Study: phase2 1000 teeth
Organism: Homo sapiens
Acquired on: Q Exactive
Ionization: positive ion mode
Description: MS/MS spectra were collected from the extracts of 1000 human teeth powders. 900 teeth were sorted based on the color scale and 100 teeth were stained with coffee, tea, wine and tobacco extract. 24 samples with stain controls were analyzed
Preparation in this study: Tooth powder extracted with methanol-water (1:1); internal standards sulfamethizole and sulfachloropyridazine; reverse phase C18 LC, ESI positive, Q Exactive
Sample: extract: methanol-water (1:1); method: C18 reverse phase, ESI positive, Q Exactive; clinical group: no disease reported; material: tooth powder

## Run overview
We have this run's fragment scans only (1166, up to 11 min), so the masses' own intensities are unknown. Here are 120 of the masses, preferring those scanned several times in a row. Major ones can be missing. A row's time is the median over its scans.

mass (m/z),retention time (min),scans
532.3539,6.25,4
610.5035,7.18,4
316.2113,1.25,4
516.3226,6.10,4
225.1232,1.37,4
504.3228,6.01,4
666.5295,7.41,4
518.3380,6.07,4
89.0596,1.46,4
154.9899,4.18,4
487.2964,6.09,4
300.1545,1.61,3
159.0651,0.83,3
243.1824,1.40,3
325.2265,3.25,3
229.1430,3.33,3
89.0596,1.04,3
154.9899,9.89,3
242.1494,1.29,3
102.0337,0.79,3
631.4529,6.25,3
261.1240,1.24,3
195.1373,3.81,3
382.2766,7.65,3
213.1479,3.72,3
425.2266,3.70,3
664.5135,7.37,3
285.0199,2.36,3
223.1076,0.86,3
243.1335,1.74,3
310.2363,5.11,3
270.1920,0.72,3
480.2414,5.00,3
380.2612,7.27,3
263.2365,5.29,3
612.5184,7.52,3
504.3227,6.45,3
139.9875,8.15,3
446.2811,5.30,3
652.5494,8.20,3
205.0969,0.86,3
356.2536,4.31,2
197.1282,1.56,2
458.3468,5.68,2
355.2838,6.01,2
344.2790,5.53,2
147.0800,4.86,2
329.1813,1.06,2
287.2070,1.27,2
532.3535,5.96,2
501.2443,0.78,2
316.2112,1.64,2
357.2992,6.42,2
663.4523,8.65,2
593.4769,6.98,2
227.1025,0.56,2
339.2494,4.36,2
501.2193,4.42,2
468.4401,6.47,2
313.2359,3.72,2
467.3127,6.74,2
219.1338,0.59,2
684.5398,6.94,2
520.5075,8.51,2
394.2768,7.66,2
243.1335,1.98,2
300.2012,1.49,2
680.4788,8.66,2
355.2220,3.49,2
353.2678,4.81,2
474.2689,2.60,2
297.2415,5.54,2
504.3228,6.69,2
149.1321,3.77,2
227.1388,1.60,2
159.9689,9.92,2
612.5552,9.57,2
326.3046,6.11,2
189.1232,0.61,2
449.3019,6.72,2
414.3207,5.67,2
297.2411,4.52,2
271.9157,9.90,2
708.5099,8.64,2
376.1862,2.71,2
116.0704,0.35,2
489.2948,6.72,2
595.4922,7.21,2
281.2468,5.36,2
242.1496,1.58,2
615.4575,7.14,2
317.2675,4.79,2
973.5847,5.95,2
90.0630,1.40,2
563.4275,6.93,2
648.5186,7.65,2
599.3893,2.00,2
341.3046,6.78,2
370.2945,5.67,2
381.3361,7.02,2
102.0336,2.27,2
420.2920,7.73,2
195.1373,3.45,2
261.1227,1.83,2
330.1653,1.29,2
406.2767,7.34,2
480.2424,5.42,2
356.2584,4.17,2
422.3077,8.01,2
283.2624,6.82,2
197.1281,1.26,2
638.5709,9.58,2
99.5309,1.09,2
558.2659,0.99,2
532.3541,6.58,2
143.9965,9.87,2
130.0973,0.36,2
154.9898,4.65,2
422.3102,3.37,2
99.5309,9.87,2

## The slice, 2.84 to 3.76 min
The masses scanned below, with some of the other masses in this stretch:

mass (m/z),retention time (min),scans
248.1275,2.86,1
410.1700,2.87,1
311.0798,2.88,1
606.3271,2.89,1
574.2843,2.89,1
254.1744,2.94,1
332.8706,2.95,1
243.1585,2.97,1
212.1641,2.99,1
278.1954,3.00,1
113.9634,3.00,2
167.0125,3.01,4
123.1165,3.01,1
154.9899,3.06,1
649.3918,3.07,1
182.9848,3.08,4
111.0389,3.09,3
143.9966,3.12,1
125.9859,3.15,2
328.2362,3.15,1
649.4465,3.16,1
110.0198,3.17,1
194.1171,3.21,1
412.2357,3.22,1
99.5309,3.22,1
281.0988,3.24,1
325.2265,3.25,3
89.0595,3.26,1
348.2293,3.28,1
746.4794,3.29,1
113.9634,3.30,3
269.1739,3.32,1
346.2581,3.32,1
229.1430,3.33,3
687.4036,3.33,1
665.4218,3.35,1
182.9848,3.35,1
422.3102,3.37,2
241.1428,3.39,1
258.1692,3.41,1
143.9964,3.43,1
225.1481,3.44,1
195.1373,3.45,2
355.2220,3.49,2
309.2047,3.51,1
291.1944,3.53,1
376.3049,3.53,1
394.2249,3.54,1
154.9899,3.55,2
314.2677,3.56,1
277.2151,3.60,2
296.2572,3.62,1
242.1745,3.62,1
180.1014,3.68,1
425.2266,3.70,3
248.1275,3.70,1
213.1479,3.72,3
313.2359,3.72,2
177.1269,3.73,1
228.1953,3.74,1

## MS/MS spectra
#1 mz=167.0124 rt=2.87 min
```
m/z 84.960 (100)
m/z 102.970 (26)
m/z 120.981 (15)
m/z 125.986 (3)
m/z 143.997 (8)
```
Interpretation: Likely inorganic or metal-containing ion.

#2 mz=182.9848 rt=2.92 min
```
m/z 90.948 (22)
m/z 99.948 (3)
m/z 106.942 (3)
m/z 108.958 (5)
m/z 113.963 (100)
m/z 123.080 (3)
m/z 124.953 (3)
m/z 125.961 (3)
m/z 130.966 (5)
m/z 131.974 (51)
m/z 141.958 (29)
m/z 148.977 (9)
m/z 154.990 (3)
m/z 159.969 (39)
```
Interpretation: Likely inorganic or metal-containing ion.

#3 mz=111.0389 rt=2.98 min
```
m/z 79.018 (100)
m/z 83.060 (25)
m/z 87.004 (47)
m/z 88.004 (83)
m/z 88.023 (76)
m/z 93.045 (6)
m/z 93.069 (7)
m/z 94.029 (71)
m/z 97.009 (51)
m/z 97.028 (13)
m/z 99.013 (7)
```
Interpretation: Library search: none. No confident formula.

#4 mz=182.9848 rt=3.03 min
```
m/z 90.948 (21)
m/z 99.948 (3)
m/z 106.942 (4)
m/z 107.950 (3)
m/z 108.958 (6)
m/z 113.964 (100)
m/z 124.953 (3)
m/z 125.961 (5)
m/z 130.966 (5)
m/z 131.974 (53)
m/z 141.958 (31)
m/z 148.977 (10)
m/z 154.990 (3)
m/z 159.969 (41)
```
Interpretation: Likely iron adduct ion: FeC5H7N2O2+.

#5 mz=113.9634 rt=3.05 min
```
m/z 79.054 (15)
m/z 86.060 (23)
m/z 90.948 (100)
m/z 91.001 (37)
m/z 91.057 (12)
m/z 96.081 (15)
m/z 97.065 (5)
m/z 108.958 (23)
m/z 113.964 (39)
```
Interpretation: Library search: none. No confident formula.

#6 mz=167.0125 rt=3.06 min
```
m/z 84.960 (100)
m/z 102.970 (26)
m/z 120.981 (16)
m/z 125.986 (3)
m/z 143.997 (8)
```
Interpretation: Likely inorganic or metal-containing ion.

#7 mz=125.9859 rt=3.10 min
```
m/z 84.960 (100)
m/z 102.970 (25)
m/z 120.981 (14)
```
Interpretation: Likely calcium adduct ion: CaC3H4NO2+.

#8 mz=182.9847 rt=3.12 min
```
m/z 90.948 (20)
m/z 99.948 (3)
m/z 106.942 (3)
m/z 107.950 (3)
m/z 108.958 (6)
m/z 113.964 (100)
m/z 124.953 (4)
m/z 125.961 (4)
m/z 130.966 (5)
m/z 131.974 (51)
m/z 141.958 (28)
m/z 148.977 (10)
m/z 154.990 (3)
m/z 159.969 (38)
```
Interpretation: Likely inorganic or metal-containing ion.

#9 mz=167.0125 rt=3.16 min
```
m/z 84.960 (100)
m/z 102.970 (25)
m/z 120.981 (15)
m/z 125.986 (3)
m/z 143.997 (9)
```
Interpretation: Likely inorganic or metal-containing ion.

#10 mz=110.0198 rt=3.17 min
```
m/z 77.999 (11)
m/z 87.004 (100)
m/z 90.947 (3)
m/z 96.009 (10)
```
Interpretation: Likely inorganic or metal-containing ion.

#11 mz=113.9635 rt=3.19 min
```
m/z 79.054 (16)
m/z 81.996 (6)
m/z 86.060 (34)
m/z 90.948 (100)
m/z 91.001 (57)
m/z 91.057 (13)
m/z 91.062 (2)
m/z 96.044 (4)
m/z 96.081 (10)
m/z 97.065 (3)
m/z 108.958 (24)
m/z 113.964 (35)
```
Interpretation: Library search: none. No confident formula.

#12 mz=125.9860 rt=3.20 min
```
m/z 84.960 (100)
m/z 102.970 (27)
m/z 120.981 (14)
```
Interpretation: Likely calcium adduct ion: CaC3H4NO2+.

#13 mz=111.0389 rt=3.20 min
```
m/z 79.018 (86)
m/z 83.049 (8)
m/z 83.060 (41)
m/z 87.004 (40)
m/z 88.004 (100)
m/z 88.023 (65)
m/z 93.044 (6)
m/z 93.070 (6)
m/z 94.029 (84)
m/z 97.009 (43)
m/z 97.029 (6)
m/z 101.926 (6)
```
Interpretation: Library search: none. No confident formula.

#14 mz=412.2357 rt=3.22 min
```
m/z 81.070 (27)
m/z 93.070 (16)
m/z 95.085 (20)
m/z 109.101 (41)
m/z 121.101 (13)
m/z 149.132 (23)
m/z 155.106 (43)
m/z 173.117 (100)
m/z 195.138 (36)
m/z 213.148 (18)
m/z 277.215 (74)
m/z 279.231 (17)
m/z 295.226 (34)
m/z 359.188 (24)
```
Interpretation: Likely formula C18H34O7S ([M+NH4]+, ion C18H38NO7S+).
Peak assignments:
  359.188: C18H31O5S+ (2 H2O + NH3 lost)
  213.148: C12H21O3+
  195.138: C12H19O2+
  173.117: C9H17O3+
  155.106: C9H15O2+
  149.132: C11H17+
  121.101: C9H13+
  109.101: C8H13+
  95.085: C7H11+
  93.070: C7H9+
  81.070: C6H9+

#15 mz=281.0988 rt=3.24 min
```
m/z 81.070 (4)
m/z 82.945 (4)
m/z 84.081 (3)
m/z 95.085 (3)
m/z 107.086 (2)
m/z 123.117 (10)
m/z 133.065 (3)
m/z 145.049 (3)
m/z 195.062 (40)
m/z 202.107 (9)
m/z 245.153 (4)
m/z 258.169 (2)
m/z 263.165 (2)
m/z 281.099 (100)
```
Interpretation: Likely formula C12H18O6 ([M+Na]+, ion C12H18NaO6+).
Peak assignments:
  281.099: C12H18NaO6+ precursor
  195.062: C8H12NaO4+ (C4H6O2 lost)
  145.049: C6H9O4+ (C6H9NaO2 lost)
  133.065: C9H9O+
  123.117: C9H15+ (C3H3NaO6 lost)
  107.086: C8H11+ (C4H7NaO6 lost)
  95.085: C7H11+ (C5H7NaO6 lost)
  81.070: C6H9+

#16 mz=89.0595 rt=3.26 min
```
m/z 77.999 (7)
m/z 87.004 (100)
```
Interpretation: Tentative composition C4H9O2+. This scan alone may not settle the call.

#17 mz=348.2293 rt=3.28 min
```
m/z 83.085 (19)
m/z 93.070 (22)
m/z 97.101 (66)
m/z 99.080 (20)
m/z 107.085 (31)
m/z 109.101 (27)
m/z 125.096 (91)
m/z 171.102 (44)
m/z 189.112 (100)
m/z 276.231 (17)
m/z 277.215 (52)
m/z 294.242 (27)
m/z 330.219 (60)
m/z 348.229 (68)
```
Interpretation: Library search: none. Tentative formulas, best first: C17H35NO4P+ 0.22. Mass differences fit H2O to 330.219. Fragments with one fitting formula: 171.102 C9H15O3+, 125.096 C8H13O+, 109.101 C8H13+, 107.085 C8H11+, 99.080 C6H11O+, 97.101 C7H13+, 93.070 C7H9+, 83.085 C6H11+.

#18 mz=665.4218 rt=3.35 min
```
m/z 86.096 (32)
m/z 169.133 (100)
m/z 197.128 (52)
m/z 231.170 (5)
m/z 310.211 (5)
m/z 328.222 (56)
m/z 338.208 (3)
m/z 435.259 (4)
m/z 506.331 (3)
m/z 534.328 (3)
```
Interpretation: Likely formula C33H56N6O8 ([M+H]+, ion C33H57N6O8+).
Peak assignments:
  328.222: C16H30N3O4+
  310.211: C16H28N3O3+
  231.170: C11H23N2O3+
  197.128: C10H17N2O2+
  169.133: C9H17N2O+
  86.096: C5H12N+

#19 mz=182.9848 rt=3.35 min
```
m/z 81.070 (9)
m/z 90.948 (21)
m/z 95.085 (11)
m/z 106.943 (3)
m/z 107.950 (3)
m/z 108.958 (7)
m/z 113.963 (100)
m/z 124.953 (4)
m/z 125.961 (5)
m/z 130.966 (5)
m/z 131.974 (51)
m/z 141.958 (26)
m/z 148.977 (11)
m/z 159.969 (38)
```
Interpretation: Likely inorganic or metal-containing ion.

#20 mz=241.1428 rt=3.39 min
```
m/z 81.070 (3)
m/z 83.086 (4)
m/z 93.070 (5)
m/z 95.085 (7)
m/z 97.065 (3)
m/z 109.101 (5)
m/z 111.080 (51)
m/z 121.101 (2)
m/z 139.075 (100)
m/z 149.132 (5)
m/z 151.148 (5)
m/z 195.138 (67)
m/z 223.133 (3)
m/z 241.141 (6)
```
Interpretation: The ion is C13H21O4+.
Peak assignments:
  241.141: C13H21O4+ precursor
  195.138: C12H19O2+ (CH2O2 lost)
  151.148: C11H19+ (C2H2O4 lost)
  149.132: C11H17+ (C2H4O4 lost)
  139.075: C8H11O2+ (C5H10O2 lost)
  111.080: C7H11O+ (C6H10O3 lost)
  109.101: C8H13+ (C5H8O4 lost)
  95.085: C7H11+ (C6H10O4 lost)
  93.070: C7H9+ (C6H12O4 lost)
  83.086: C6H11+ (C7H10O4 lost)

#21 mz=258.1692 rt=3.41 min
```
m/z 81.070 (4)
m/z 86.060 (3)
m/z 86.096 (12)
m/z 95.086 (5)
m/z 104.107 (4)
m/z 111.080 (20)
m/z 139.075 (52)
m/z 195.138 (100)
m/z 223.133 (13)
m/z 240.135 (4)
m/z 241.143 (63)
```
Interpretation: The ion is C13H24NO4+.
Peak assignments:
  241.143: C13H21O4+ (NH3 lost)
  223.133: C13H19O3+ (H2O + NH3 lost)
  195.138: C12H19O2+ (CH5NO2 lost)
  139.075: C8H11O2+ (C5H13NO2 lost)
  111.080: C7H11O+ (C6H13NO3 lost)
  95.086: C7H11+ (C6H13NO4 lost)
  81.070: C6H9+ (C7H15NO4 lost)

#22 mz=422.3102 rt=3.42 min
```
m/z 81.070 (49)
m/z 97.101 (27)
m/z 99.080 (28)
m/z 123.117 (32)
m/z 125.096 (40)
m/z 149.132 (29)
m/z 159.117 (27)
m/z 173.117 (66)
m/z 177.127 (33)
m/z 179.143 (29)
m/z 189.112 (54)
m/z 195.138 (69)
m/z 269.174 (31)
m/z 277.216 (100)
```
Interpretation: Likely the lipid MG 18:1;O3 (C21H40O7, [M+NH4]+).
Peak assignments:
  277.216: C18H29O2+
  195.138: C12H19O2+
  189.112: C9H17O4+
  179.143: C12H19O+
  177.127: C12H17O+
  173.117: C9H17O3+
  159.117: C12H15+
  149.132: C11H17+
  125.096: C8H13O+
  123.117: C9H15+
  99.080: C6H11O+
  97.101: C7H13+
  81.070: C6H9+

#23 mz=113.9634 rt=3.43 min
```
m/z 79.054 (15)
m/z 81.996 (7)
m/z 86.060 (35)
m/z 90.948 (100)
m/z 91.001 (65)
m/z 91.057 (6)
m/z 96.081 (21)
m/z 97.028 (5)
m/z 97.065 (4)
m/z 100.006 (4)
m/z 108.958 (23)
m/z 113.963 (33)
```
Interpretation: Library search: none. No confident formula.

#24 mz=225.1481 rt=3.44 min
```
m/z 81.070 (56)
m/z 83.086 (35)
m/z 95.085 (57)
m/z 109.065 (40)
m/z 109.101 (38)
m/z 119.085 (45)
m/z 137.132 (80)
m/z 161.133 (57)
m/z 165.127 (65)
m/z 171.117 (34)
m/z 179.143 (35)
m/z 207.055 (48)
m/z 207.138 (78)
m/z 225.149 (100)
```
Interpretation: Precursor ion composition C13H21O3+; no structure assigned.
Peak assignments:
  225.149: C13H21O3+ precursor
  207.138: C13H19O2+ (H2O lost)
  179.143: C12H19O+ (CH2O2 lost)
  171.117: C13H15+ (3 H2O lost)
  165.127: C11H17O+ (C2H4O2 lost)
  161.133: C12H17+ (CH2O2 + H2O lost)
  137.132: C10H17+ (C3H4O3 lost)
  119.085: C9H11+ (C4H10O3 lost)
  109.101: C8H13+ (C5H8O3 lost)
  109.065: C7H9O+ (C6H12O2 lost)
  95.085: C7H11+ (C6H10O3 lost)
  83.086: C6H11+ (C7H10O3 lost)
  81.070: C6H9+ (C7H12O3 lost)

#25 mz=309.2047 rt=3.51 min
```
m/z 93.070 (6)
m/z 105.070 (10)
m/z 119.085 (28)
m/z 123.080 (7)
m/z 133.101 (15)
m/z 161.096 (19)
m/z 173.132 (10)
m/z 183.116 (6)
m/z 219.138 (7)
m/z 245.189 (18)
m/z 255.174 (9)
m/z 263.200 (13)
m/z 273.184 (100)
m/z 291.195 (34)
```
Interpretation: The ion is C18H29O4+.
Peak assignments:
  291.195: C18H27O3+ (H2O lost)
  273.184: C18H25O2+ (2 H2O lost)
  263.200: C17H27O2+ (CH2O2 lost)
  255.174: C18H23O+ (3 H2O lost)
  245.189: C17H25O+ (CH2O2 + H2O lost)
  219.138: C14H19O2+ (C4H10O2 lost)
  173.132: C13H17+ (C5H12O4 lost)
  161.096: C11H13O+ (C7H16O3 lost)
  133.101: C10H13+ (C8H16O4 lost)
  123.080: C8H11O+ (C10H18O3 lost)
  119.085: C9H11+ (C9H18O4 lost)
  105.070: C8H9+
  93.070: C7H9+

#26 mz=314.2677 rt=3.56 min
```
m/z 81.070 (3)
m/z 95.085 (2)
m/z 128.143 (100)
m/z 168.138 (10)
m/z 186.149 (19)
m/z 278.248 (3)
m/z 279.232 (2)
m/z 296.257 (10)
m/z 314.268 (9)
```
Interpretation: The ion is C18H36NO3+.
Peak assignments:
  314.268: C18H36NO3+ precursor
  296.257: C18H34NO2+ (H2O lost)
  186.149: C10H20NO2+ (C8H16O lost)
  168.138: C10H18NO+ (C8H18O2 lost)
  128.143: C8H18N+ (C10H18O3 lost)

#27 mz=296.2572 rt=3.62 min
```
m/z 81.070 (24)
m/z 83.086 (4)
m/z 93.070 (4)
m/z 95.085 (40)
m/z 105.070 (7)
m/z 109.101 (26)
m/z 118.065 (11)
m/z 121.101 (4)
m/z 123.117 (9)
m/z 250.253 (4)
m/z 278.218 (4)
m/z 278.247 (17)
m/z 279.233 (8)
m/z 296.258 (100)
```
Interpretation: The ion is C18H34NO2+.
Peak assignments:
  296.258: C18H34NO2+ precursor
  278.247: C18H32NO+ (H2O lost)
  250.253: C17H32N+ (CH2O2 lost)
  123.117: C9H15+ (C9H19NO2 lost)
  121.101: C9H13+ (C9H21NO2 lost)
  118.065: C8H8N+
  109.101: C8H13+ (C10H21NO2 lost)
  105.070: C8H9+
  95.085: C7H11+
  93.070: C7H9+
  83.086: C6H11+
  81.070: C6H9+

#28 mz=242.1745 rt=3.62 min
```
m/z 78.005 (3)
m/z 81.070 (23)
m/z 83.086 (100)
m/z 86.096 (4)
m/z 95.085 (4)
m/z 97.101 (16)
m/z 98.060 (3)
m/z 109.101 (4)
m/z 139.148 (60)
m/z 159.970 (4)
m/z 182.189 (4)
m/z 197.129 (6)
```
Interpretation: The ion is C13H24NO3+.
Peak assignments:
  139.148: C10H19+ (C3H5NO3 lost)
  97.101: C7H13+ (C6H11NO3 lost)
  95.085: C7H11+ (C6H13NO3 lost)
  83.086: C6H11+ (C7H13NO3 lost)
  81.070: C6H9+ (C7H15NO3 lost)

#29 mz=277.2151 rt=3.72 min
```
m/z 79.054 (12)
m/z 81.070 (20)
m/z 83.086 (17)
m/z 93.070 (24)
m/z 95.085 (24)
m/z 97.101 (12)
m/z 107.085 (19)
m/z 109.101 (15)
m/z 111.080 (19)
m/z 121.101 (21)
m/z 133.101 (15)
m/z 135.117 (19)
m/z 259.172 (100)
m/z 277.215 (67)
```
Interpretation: The ion is C18H29O2+.
Peak assignments:
  277.215: C18H29O2+ precursor
  135.117: C10H15+ (C8H14O2 lost)
  133.101: C10H13+ (C8H16O2 lost)
  121.101: C9H13+ (C9H16O2 lost)
  111.080: C7H11O+ (C11H18O lost)
  109.101: C8H13+ (C10H16O2 lost)
  107.085: C8H11+ (C10H18O2 lost)
  97.101: C7H13+ (C11H16O2 lost)
  95.085: C7H11+ (C11H18O2 lost)
  93.070: C7H9+ (C11H20O2 lost)
  83.086: C6H11+ (C12H18O2 lost)
  81.070: C6H9+ (C12H20O2 lost)
  79.054: C6H7+ (C12H22O2 lost)

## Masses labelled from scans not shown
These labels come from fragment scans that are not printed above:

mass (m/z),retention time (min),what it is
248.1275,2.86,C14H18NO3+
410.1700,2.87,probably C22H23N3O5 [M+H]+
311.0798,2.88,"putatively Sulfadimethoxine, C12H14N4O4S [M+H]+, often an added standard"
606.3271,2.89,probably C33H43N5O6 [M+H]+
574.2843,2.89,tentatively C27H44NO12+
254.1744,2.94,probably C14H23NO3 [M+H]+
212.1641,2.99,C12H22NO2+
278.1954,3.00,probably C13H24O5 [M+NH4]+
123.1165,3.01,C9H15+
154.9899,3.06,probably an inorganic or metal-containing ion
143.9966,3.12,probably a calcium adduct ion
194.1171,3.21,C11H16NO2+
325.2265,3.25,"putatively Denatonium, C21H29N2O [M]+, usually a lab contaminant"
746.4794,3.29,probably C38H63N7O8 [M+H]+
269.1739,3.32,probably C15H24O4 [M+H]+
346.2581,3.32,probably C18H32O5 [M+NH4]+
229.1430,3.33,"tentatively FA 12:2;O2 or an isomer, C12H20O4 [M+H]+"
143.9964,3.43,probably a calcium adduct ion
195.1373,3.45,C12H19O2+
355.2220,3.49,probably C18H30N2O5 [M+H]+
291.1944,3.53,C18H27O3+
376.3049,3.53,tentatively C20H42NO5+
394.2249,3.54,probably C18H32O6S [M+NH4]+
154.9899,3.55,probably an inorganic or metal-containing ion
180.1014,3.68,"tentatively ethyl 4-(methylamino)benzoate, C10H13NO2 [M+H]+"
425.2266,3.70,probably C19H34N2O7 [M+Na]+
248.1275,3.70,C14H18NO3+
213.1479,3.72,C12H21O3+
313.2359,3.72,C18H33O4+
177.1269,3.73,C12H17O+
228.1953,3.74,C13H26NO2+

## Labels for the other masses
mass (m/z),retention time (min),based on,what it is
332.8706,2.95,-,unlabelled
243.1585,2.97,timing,probably [M+H-H2O]+ of the molecule that gives 278.1954 (C13H24O5)
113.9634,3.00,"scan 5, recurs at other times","unlabelled (perhaps background, or a peak's tail)"
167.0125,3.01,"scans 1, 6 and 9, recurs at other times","probably an inorganic or metal-containing ion (perhaps background, or a peak's tail)"
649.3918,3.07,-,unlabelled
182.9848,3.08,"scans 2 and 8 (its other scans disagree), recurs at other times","probably an inorganic or metal-containing ion (perhaps background, or a peak's tail)"
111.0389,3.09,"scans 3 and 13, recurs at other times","unlabelled (perhaps background, or a peak's tail)"
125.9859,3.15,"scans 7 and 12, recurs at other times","probably a calcium adduct ion (perhaps background, or a peak's tail)"
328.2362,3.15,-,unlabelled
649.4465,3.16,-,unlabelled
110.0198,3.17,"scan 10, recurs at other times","probably an inorganic or metal-containing ion (perhaps background, or a peak's tail)"
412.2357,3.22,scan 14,probably C18H34O7S [M+NH4]+
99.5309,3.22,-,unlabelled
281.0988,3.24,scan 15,probably C12H18O6 [M+Na]+
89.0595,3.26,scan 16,tentatively C4H9O2+
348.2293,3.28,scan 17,unlabelled
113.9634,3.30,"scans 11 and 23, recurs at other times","unlabelled (perhaps background, or a peak's tail)"
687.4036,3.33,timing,probably [M+Na]+ of the molecule that gives 665.4218 (C33H56N6O8)
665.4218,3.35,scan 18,probably C33H56N6O8 [M+H]+
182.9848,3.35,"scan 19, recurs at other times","probably an inorganic or metal-containing ion (perhaps background, or a peak's tail)"
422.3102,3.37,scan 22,"likely MG 18:1;O3, C21H40O7 [M+NH4]+"
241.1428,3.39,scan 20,C13H21O4+
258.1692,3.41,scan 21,C13H24NO4+
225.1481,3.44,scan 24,C13H21O3+
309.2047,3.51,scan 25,C18H29O4+
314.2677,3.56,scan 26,C18H36NO3+
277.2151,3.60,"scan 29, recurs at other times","C18H29O2+ (perhaps background, or a peak's tail)"
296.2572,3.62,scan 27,C18H34NO2+
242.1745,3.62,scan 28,C13H24NO3+

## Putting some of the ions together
- At 3.00 min, 2 masses probably come from one molecule, C13H24O5: 278.1954 [M+NH4]+ and 243.1585 [M+H-H2O]+.
- At 3.35 min, 2 masses probably come from one molecule, C33H56N6O8: 665.4218 [M+H]+ and 687.4036 [M+Na]+.